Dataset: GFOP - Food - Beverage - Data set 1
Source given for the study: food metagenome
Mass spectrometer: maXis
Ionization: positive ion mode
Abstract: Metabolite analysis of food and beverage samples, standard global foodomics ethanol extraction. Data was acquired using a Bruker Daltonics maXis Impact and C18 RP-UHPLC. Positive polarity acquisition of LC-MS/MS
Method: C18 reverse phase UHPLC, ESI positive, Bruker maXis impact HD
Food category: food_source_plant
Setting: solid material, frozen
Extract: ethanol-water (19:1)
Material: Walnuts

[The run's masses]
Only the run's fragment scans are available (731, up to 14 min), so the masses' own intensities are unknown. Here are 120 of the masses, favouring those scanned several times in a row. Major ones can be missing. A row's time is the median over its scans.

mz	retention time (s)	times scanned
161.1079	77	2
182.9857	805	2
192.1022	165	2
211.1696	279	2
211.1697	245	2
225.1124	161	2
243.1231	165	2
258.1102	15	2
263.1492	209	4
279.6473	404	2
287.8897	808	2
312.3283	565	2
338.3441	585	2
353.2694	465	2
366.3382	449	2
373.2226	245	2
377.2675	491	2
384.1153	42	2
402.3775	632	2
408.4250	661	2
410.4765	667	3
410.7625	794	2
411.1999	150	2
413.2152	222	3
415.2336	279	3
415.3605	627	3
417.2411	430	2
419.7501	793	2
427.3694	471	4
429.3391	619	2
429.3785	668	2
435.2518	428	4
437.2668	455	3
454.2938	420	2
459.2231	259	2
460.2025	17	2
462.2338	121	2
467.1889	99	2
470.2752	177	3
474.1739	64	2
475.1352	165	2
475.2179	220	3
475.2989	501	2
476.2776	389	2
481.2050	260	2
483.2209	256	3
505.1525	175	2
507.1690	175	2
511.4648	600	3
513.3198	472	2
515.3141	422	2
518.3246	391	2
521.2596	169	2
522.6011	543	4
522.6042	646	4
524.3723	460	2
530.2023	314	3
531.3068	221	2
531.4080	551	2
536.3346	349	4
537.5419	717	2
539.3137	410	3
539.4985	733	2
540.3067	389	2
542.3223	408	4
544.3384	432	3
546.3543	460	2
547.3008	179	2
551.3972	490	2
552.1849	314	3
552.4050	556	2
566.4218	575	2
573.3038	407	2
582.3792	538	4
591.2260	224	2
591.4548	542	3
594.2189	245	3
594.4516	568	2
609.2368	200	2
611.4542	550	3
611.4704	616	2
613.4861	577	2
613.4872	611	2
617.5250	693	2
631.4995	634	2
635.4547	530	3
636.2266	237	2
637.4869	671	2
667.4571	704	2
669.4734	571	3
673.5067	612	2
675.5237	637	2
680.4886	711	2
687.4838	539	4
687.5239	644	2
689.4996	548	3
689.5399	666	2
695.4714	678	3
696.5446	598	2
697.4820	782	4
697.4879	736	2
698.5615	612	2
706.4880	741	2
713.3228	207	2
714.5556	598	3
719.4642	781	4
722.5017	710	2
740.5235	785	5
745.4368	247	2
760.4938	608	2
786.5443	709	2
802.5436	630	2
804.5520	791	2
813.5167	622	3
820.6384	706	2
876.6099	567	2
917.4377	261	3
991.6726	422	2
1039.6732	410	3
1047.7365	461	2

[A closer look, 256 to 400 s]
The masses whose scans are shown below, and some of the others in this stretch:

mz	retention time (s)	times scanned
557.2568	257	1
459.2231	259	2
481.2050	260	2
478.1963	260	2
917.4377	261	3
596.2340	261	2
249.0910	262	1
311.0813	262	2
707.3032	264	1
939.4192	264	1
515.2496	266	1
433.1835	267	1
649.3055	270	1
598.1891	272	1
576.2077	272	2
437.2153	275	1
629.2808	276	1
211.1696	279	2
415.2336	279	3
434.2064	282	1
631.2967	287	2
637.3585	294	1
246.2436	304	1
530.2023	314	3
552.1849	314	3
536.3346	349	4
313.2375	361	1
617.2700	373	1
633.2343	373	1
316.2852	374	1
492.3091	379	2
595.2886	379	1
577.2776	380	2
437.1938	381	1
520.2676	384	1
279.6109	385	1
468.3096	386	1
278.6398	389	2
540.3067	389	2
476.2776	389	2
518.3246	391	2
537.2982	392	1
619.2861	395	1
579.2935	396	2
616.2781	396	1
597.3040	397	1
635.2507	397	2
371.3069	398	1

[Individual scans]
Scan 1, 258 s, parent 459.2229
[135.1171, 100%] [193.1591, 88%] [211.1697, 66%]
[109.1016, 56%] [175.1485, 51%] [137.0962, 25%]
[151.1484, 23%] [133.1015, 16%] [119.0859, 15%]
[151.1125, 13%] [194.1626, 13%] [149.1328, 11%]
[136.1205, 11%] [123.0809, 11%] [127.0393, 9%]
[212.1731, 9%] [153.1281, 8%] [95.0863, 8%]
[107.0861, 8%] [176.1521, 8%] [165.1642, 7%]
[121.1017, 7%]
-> [M+H]+ of C22H34O10; a weak lead is CC1=CC(=O)CC(C)(C)C1CCC(C)OC1OC(COC(=O)CC(=O)O)C(O)C(O)C1O or something close to it. Likely class: Fatty Acyls.
Assigned peaks: 211.1697 = C13H23O2+; 193.1591 = C13H21O+; 175.1485 = C13H19+; 165.1642 = C12H21+; 153.1281 = C10H17O+; 151.1484 = C11H19+; 151.1125 = C10H15O+; 149.1328 = C11H17+; 137.0962 = C9H13O+; 135.1171 = C10H15+; 133.1015 = C10H13+; 127.0393 = C6H7O3+; 123.0809 = C8H11O+; 121.1017 = C9H13+; 119.0859 = C9H11+; 109.1016 = C8H13+; 107.0861 = C8H11+; 95.0863 = C7H11+

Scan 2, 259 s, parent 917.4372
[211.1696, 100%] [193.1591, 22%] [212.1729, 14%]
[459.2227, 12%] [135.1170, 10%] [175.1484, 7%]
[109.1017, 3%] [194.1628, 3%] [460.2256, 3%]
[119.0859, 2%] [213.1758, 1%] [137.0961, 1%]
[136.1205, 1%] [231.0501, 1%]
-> Likely formula C22H34O10 ([2M+H]+, ion C44H69O20+). Another ion of the same compound would help confirm this.
Assigned peaks: 459.2227 = C22H35O10+; 211.1696 = C13H23O2+; 193.1591 = C13H21O+; 175.1484 = C13H19+; 135.1170 = C10H15+

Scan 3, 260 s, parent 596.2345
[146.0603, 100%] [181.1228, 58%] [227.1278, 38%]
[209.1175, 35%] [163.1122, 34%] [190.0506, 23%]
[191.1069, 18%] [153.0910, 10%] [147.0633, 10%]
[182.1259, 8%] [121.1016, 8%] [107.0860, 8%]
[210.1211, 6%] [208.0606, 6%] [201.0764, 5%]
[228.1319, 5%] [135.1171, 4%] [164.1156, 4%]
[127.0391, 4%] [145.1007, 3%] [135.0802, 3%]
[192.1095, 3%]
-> Fragments with one fitting formula: 121.1016 C9H13+, 107.0860 C8H11+. Formula: undetermined. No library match.

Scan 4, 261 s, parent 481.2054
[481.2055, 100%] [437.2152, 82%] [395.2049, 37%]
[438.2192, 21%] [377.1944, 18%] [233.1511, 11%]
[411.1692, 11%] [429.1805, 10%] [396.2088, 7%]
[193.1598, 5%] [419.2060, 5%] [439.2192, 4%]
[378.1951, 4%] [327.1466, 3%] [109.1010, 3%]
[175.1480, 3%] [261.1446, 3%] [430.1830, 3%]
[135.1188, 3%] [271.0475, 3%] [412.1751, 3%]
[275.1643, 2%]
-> Appears at about the same time as scan 1, and the two masses fit one molecule, C22H34O10, as [M+H]+ there and [M+Na]+ here. So this ion is probably C22H34NaO10+.
Assigned peaks: 481.2055 = precursor; 437.2152 = C21H34NaO8+ (loss of CO2); 419.2060 = C21H32NaO7+ (loss of CH2O3); 395.2049 = C19H32NaO7+ (loss of C3H2O3); 377.1944 = C19H30NaO6+; 327.1466 = C16H23O7+; 233.1511 = C13H22NaO2+; 193.1598 = C13H21O+

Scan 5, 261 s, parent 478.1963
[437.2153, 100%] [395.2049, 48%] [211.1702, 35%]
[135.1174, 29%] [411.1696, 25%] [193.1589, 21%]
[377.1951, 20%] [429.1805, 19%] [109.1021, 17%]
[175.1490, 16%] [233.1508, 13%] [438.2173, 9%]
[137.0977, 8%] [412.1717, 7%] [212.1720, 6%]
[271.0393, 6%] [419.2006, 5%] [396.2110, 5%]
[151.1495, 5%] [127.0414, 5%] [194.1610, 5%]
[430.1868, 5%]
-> Fragments with one fitting formula: 135.1174 C10H15+, 109.1021 C8H13+. Formula: undetermined. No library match.

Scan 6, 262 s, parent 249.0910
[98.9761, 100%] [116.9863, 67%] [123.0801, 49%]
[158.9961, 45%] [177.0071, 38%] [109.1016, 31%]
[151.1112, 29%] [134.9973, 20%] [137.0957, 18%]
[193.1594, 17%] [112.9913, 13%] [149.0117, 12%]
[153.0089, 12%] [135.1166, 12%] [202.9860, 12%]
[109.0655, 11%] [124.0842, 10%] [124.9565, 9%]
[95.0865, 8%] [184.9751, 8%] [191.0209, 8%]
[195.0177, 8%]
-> Fragments with one fitting formula: 109.1016 C8H13+, 109.0655 C7H9O+, 95.0865 C7H11+. Formula: undetermined. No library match.

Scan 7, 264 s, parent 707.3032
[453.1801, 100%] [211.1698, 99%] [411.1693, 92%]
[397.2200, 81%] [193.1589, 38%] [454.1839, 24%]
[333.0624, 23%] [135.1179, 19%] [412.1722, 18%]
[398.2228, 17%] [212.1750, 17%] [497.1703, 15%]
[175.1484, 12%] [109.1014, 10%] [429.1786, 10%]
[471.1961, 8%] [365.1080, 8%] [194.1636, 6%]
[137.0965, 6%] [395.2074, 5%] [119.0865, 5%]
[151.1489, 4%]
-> Fragments with one fitting formula: 137.0965 C9H13O+, 135.1179 C10H15+, 109.1014 C8H13+. Candidate ion formulas, none certain: C34H47N2O14+ 0.13. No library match.

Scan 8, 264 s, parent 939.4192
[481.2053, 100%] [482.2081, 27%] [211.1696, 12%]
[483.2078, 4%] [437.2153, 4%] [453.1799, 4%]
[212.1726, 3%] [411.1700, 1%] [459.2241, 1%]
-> Appears at about the same time as scan 2, and the two masses fit one molecule, C22H34O10, as [2M+H]+ there and [2M+Na]+ here. So this ion is probably C44H68NaO20+.
Assigned peaks: 481.2053 = C22H34NaO10+; 211.1696 = C13H23O2+

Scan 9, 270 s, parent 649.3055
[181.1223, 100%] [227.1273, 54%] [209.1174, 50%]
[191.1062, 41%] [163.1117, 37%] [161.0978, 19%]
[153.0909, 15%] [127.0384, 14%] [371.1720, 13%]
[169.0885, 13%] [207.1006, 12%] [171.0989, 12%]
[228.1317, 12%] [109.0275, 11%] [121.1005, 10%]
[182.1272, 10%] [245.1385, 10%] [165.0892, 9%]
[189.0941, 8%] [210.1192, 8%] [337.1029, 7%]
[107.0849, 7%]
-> Formula: undetermined. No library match.

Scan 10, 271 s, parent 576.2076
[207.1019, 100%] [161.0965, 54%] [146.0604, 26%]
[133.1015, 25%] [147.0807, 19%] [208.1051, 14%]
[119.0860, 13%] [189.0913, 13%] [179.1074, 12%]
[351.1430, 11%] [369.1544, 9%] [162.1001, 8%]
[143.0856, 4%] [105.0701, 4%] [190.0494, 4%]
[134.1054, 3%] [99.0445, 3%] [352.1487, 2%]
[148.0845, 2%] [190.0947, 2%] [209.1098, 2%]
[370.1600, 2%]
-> Ion formula probably C28H34NO12+.
Assigned peaks: 369.1544 = C18H25O8+; 207.1019 = C12H15O3+; 189.0913 = C12H13O2+; 179.1074 = C11H15O2+; 161.0965 = C11H13O+; 147.0807 = C10H11O+; 146.0604 = C9H8NO+; 143.0856 = C11H11+; 133.1015 = C10H13+; 119.0860 = C9H11+; 105.0701 = C8H9+

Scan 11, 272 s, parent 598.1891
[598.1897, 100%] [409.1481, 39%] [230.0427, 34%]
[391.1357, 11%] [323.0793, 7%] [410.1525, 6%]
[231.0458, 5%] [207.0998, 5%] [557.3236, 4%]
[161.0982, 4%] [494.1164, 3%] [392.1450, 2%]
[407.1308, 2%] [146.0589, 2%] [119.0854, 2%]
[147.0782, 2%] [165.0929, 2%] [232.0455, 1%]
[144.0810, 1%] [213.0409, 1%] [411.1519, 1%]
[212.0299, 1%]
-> Ion formula probably C28H33NNaO12+. Another ion of the same compound would help confirm this.
Assigned peaks: 598.1897 = precursor; 409.1481 = C18H26NaO9+; 391.1357 = C27H19O3+; 323.0793 = C18H13NO5+•; 230.0427 = C10H9NNaO4+; 207.0998 = C10H16NaO3+; 147.0782 = C8H12NaO+; 146.0589 = C7H9NNaO+; 119.0854 = C9H11+

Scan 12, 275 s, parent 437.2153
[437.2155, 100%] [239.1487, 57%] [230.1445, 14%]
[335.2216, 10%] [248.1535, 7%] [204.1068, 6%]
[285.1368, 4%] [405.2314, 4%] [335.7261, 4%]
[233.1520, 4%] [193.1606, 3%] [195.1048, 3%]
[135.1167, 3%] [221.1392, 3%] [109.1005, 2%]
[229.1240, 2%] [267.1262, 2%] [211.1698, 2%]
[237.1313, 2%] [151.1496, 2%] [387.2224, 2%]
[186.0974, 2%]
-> Likely formula C21H34O8 ([M+Na]+, ion C21H34NaO8+). Another ion of the same compound would help confirm this.
Assigned peaks: 437.2155 = precursor; 239.1487 = C10H23O6+; 233.1520 = C13H22NaO2+; 221.1392 = C10H21O5+; 135.1167 = C10H15+

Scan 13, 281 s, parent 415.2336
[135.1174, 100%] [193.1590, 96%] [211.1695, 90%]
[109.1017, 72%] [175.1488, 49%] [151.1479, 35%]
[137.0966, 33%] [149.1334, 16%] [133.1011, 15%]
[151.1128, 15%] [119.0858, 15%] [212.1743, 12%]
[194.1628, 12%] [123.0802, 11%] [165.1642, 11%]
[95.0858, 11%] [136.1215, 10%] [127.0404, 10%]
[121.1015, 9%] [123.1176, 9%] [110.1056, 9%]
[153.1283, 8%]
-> Appears at about the same time as scan 12, and together they fit one molecule, C21H34O8, as [M+Na]+ there and [M+H]+ here. That would make the ion C21H35O8+.
Assigned peaks: 211.1695 = C13H23O2+; 193.1590 = C13H21O+; 175.1488 = C13H19+; 165.1642 = C12H21+; 153.1283 = C10H17O+; 151.1479 = C11H19+; 151.1128 = C10H15O+; 149.1334 = C11H17+; 137.0966 = C9H13O+; 135.1174 = C10H15+; 133.1011 = C10H13+; 127.0404 = C6H7O3+; 123.1176 = C9H15+; 123.0802 = C8H11O+; 121.1015 = C9H13+; 119.0858 = C9H11+; 109.1017 = C8H13+; 95.0858 = C7H11+

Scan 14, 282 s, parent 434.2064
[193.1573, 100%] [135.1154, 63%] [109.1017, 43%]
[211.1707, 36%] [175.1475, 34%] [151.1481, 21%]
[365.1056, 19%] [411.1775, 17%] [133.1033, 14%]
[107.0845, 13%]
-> Fragments with one fitting formula: 151.1481 C11H19+, 109.1017 C8H13+. Formula: undetermined. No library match.

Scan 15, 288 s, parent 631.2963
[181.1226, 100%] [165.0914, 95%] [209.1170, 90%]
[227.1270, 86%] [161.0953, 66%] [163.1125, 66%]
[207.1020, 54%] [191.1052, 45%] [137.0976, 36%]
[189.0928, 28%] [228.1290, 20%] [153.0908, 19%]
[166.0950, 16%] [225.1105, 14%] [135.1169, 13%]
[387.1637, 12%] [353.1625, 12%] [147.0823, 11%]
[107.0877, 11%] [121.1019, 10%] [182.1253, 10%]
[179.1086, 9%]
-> Fragments with one fitting formula: 163.1125 C11H15O+, 135.1169 C10H15+, 121.1019 C9H13+. Formula: undetermined. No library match.

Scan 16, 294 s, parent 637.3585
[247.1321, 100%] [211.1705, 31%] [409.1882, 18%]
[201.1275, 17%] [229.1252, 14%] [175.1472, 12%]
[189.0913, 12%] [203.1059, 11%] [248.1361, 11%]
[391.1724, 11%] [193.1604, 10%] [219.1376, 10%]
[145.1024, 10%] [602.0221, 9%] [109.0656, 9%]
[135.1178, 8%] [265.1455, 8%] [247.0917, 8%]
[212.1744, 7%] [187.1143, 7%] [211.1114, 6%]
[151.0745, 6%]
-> Fragments with one fitting formula: 145.1024 C11H13+, 135.1178 C10H15+, 109.0656 C7H9O+. Formula: undetermined. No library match.

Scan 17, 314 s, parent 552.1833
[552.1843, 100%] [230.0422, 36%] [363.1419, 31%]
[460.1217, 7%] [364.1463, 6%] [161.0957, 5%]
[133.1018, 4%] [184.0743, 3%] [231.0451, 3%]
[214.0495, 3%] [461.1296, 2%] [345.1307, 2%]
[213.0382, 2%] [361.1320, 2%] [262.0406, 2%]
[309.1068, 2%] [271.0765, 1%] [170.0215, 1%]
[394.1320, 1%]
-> Fragments with one fitting formula: 133.1018 C10H13+. Candidate ion formulas, none certain: C24H30N3O12+ 0.36. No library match.

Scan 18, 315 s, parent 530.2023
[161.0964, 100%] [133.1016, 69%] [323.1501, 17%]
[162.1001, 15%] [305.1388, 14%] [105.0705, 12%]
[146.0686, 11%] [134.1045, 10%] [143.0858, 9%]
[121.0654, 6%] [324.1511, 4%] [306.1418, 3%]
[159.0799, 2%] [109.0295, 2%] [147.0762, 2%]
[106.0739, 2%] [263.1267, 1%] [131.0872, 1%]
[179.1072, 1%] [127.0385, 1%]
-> Fragments with one fitting formula: 143.0858 C11H11+, 133.1016 C10H13+, 121.0654 C8H9O+, 105.0705 C8H9+. Formula: undetermined. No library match.

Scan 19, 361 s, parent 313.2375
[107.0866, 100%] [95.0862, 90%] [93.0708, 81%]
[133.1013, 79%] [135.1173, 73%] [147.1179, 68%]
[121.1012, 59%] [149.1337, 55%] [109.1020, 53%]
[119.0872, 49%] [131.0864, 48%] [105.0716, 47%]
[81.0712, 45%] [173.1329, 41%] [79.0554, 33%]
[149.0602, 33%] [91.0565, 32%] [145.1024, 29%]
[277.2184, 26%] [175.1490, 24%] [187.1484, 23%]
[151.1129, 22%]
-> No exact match. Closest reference: Prostaglandin D1 Alcohol, CCCCCC(O)C=CC1C(=O)CC(O)C1CCCCCCCO ([M+H]+ 341.2686), shifted by -28.0313 (-C2H4). So [M+H]+ of C18H32O4. Treat the relationship as a lead only.
Assigned peaks: 277.2184 = C18H29O2+ (loss of 2 H2O); 149.1337 = C11H17+; 147.1179 = C11H15+; 145.1024 = C11H13+; 135.1173 = C10H15+; 133.1013 = C10H13+; 131.0864 = C10H11+; 121.1012 = C9H13+; 109.1020 = C8H13+; 107.0866 = C8H11+; 95.0862 = C7H11+; 93.0708 = C7H9+; 79.0554 = C6H7+

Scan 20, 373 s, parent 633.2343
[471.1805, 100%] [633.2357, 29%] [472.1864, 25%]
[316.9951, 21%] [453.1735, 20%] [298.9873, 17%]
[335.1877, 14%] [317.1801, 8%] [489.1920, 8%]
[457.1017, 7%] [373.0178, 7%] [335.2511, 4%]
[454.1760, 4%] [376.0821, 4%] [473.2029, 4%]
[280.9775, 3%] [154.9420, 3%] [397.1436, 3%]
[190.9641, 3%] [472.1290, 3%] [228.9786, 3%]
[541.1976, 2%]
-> Neutral losses: C6H10O5 to 471.1805, C6H12O6 to 453.1735. Formula: undetermined. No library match.

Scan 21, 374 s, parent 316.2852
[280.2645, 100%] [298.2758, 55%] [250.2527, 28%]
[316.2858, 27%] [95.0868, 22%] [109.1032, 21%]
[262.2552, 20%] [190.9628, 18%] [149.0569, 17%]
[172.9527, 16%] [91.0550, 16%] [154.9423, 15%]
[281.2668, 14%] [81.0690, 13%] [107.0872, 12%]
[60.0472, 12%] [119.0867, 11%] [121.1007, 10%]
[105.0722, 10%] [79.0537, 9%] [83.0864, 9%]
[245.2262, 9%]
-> The ion is C18H38NO3+.
Assigned peaks: 316.2858 = precursor; 298.2758 = C18H36NO2+ (loss of H2O); 280.2645 = C18H34NO+ (loss of 2 H2O); 250.2527 = C17H32N+; 245.2262 = C18H29+; 121.1007 = C9H13+; 119.0867 = C9H11+; 95.0868 = C7H11+; 91.0550 = C7H7+; 83.0864 = C6H11+; 79.0537 = C6H7+

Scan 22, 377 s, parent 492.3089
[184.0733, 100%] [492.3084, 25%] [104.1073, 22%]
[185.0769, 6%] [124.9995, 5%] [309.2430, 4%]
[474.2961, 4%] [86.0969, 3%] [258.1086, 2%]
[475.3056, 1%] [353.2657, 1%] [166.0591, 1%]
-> LPC 16:2, C24H46NO7P, [M+H]+; lysophosphatidylcholine by its class-specific fragments.
Assigned peaks: 492.3084 = precursor; 184.0733 = C5H15NO4P+; 124.9995 = C2H6O4P+; 104.1073 = C5H14NO+

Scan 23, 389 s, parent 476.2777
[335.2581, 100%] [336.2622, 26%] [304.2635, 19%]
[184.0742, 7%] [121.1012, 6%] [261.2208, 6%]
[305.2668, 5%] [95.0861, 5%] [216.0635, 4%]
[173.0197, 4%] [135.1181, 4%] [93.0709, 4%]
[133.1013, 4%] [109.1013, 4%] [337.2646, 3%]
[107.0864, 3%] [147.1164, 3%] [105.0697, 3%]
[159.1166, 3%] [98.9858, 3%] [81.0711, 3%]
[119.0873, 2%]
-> The ion is C23H43NO7P+. Likely class: Glycerophospholipids.
Assigned peaks: 335.2581 = C21H35O3+; 304.2635 = C20H34NO+; 216.0635 = C5H15NO6P+; 184.0742 = C5H15NO4P+; 121.1012 = C9H13+; 95.0861 = C7H11+

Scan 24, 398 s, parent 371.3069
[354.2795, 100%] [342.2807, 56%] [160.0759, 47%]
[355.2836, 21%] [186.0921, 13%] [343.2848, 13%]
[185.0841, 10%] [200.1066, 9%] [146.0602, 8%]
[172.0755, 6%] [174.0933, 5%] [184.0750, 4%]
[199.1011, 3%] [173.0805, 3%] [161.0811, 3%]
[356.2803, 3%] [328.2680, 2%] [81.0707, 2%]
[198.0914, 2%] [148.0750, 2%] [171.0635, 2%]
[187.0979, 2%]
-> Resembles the [M+H]+ spectrum of 5-Nonyloxytryptamine (CCCCCCCCCOc1ccc2[nH]cc(CCN)c2c1, m/z 303.2431); the precursor differs by +C5H8. Ion C24H39N2O+, neutral C24H38N2O. The scaffold is a hypothesis.
Assigned peaks: 354.2795 = C24H36NO+ (loss of NH3); 342.2807 = C23H36NO+ (loss of CH3N); 160.0759 = C10H10NO+

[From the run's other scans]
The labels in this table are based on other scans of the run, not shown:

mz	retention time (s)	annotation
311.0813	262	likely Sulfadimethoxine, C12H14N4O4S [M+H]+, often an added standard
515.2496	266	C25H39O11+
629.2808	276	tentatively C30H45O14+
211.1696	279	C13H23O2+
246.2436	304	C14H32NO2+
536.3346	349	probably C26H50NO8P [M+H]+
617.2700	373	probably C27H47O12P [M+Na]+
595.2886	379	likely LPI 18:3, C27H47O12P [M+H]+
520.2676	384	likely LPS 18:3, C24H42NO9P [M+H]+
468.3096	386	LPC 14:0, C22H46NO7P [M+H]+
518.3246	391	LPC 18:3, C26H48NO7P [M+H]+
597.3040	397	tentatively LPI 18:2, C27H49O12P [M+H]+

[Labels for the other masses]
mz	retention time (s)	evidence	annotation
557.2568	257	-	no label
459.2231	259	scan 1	tentatively CC1=CC(=O)CC(C)(C)C1CCC(C)OC1OC(COC(=O)CC(=O)O)C(O)C(O)C1O or an isomer, C22H34O10 [M+H]+
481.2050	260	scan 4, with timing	probably [M+Na]+ of the molecule that gives 459.2231 (C22H34O10)
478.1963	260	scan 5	no label
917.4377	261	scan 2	probably C22H34O10 [2M+H]+
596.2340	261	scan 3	no label
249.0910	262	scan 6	no label
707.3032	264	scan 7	no label
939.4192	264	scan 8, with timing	probably [2M+Na]+ of the molecule that gives 917.4377 (C22H34O10)
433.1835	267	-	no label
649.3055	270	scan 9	no label
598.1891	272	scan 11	tentatively C28H33NNaO12+
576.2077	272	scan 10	tentatively C28H34NO12+
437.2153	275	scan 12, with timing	probably [M+Na]+ of the molecule that gives 415.2336 (C21H34O8)
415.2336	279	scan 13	probably C21H34O8 [M+H]+
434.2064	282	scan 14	no label
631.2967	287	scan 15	no label
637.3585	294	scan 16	no label
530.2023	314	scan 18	no label
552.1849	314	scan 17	no label
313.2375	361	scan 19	probably C18H32O4 [M+H]+
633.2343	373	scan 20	no label
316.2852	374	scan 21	C18H38NO3+
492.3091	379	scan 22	LPC 16:2, C24H46NO7P [M+H]+
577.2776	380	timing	probably [M+H-H2O]+ of the molecule that gives 595.2886 (likely LPI 18:3)
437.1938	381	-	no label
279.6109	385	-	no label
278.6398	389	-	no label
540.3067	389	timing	probably [M+Na]+ of the molecule that gives 518.3246 (LPC 18:3)
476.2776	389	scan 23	C23H43NO7P+
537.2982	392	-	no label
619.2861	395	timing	probably [M+Na]+ of the molecule that gives 597.3040 (tentatively LPI 18:2)
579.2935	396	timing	probably [M+H-H2O]+ of the molecule that gives 597.3040 (tentatively LPI 18:2)
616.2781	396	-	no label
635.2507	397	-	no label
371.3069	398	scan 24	probably C24H38N2O [M+H]+

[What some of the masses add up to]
- At 259 s, 2 masses probably come from one molecule, tentatively CC1=CC(=O)CC(C)(C)C1CCC(C)OC1OC(COC(=O)CC(=O)O)C(O)C(O)C1O or an isomer (C22H34O10): 459.2231 [M+H]+ and 481.2050 [M+Na]+.
- At 261 s, 2 masses probably come from one molecule, C22H34O10: 917.4377 [2M+H]+ and 939.4192 [2M+Na]+.
- At 279 s, 2 masses probably come from one molecule, C21H34O8: 415.2336 [M+H]+ and 437.2153 [M+Na]+.
- At 379 s, 2 masses probably come from one molecule, likely LPI 18:3 (C27H47O12P): 595.2886 [M+H]+ and 577.2776 [M+H-H2O]+.
- At 391 s, 2 masses probably come from one molecule, LPC 18:3 (C26H48NO7P): 518.3246 [M+H]+ and 540.3067 [M+Na]+.
- At 397 s, 3 masses probably come from one molecule, tentatively LPI 18:2 (C27H49O12P): 597.3040 [M+H]+, 619.2861 [M+Na]+ and 579.2935 [M+H-H2O]+.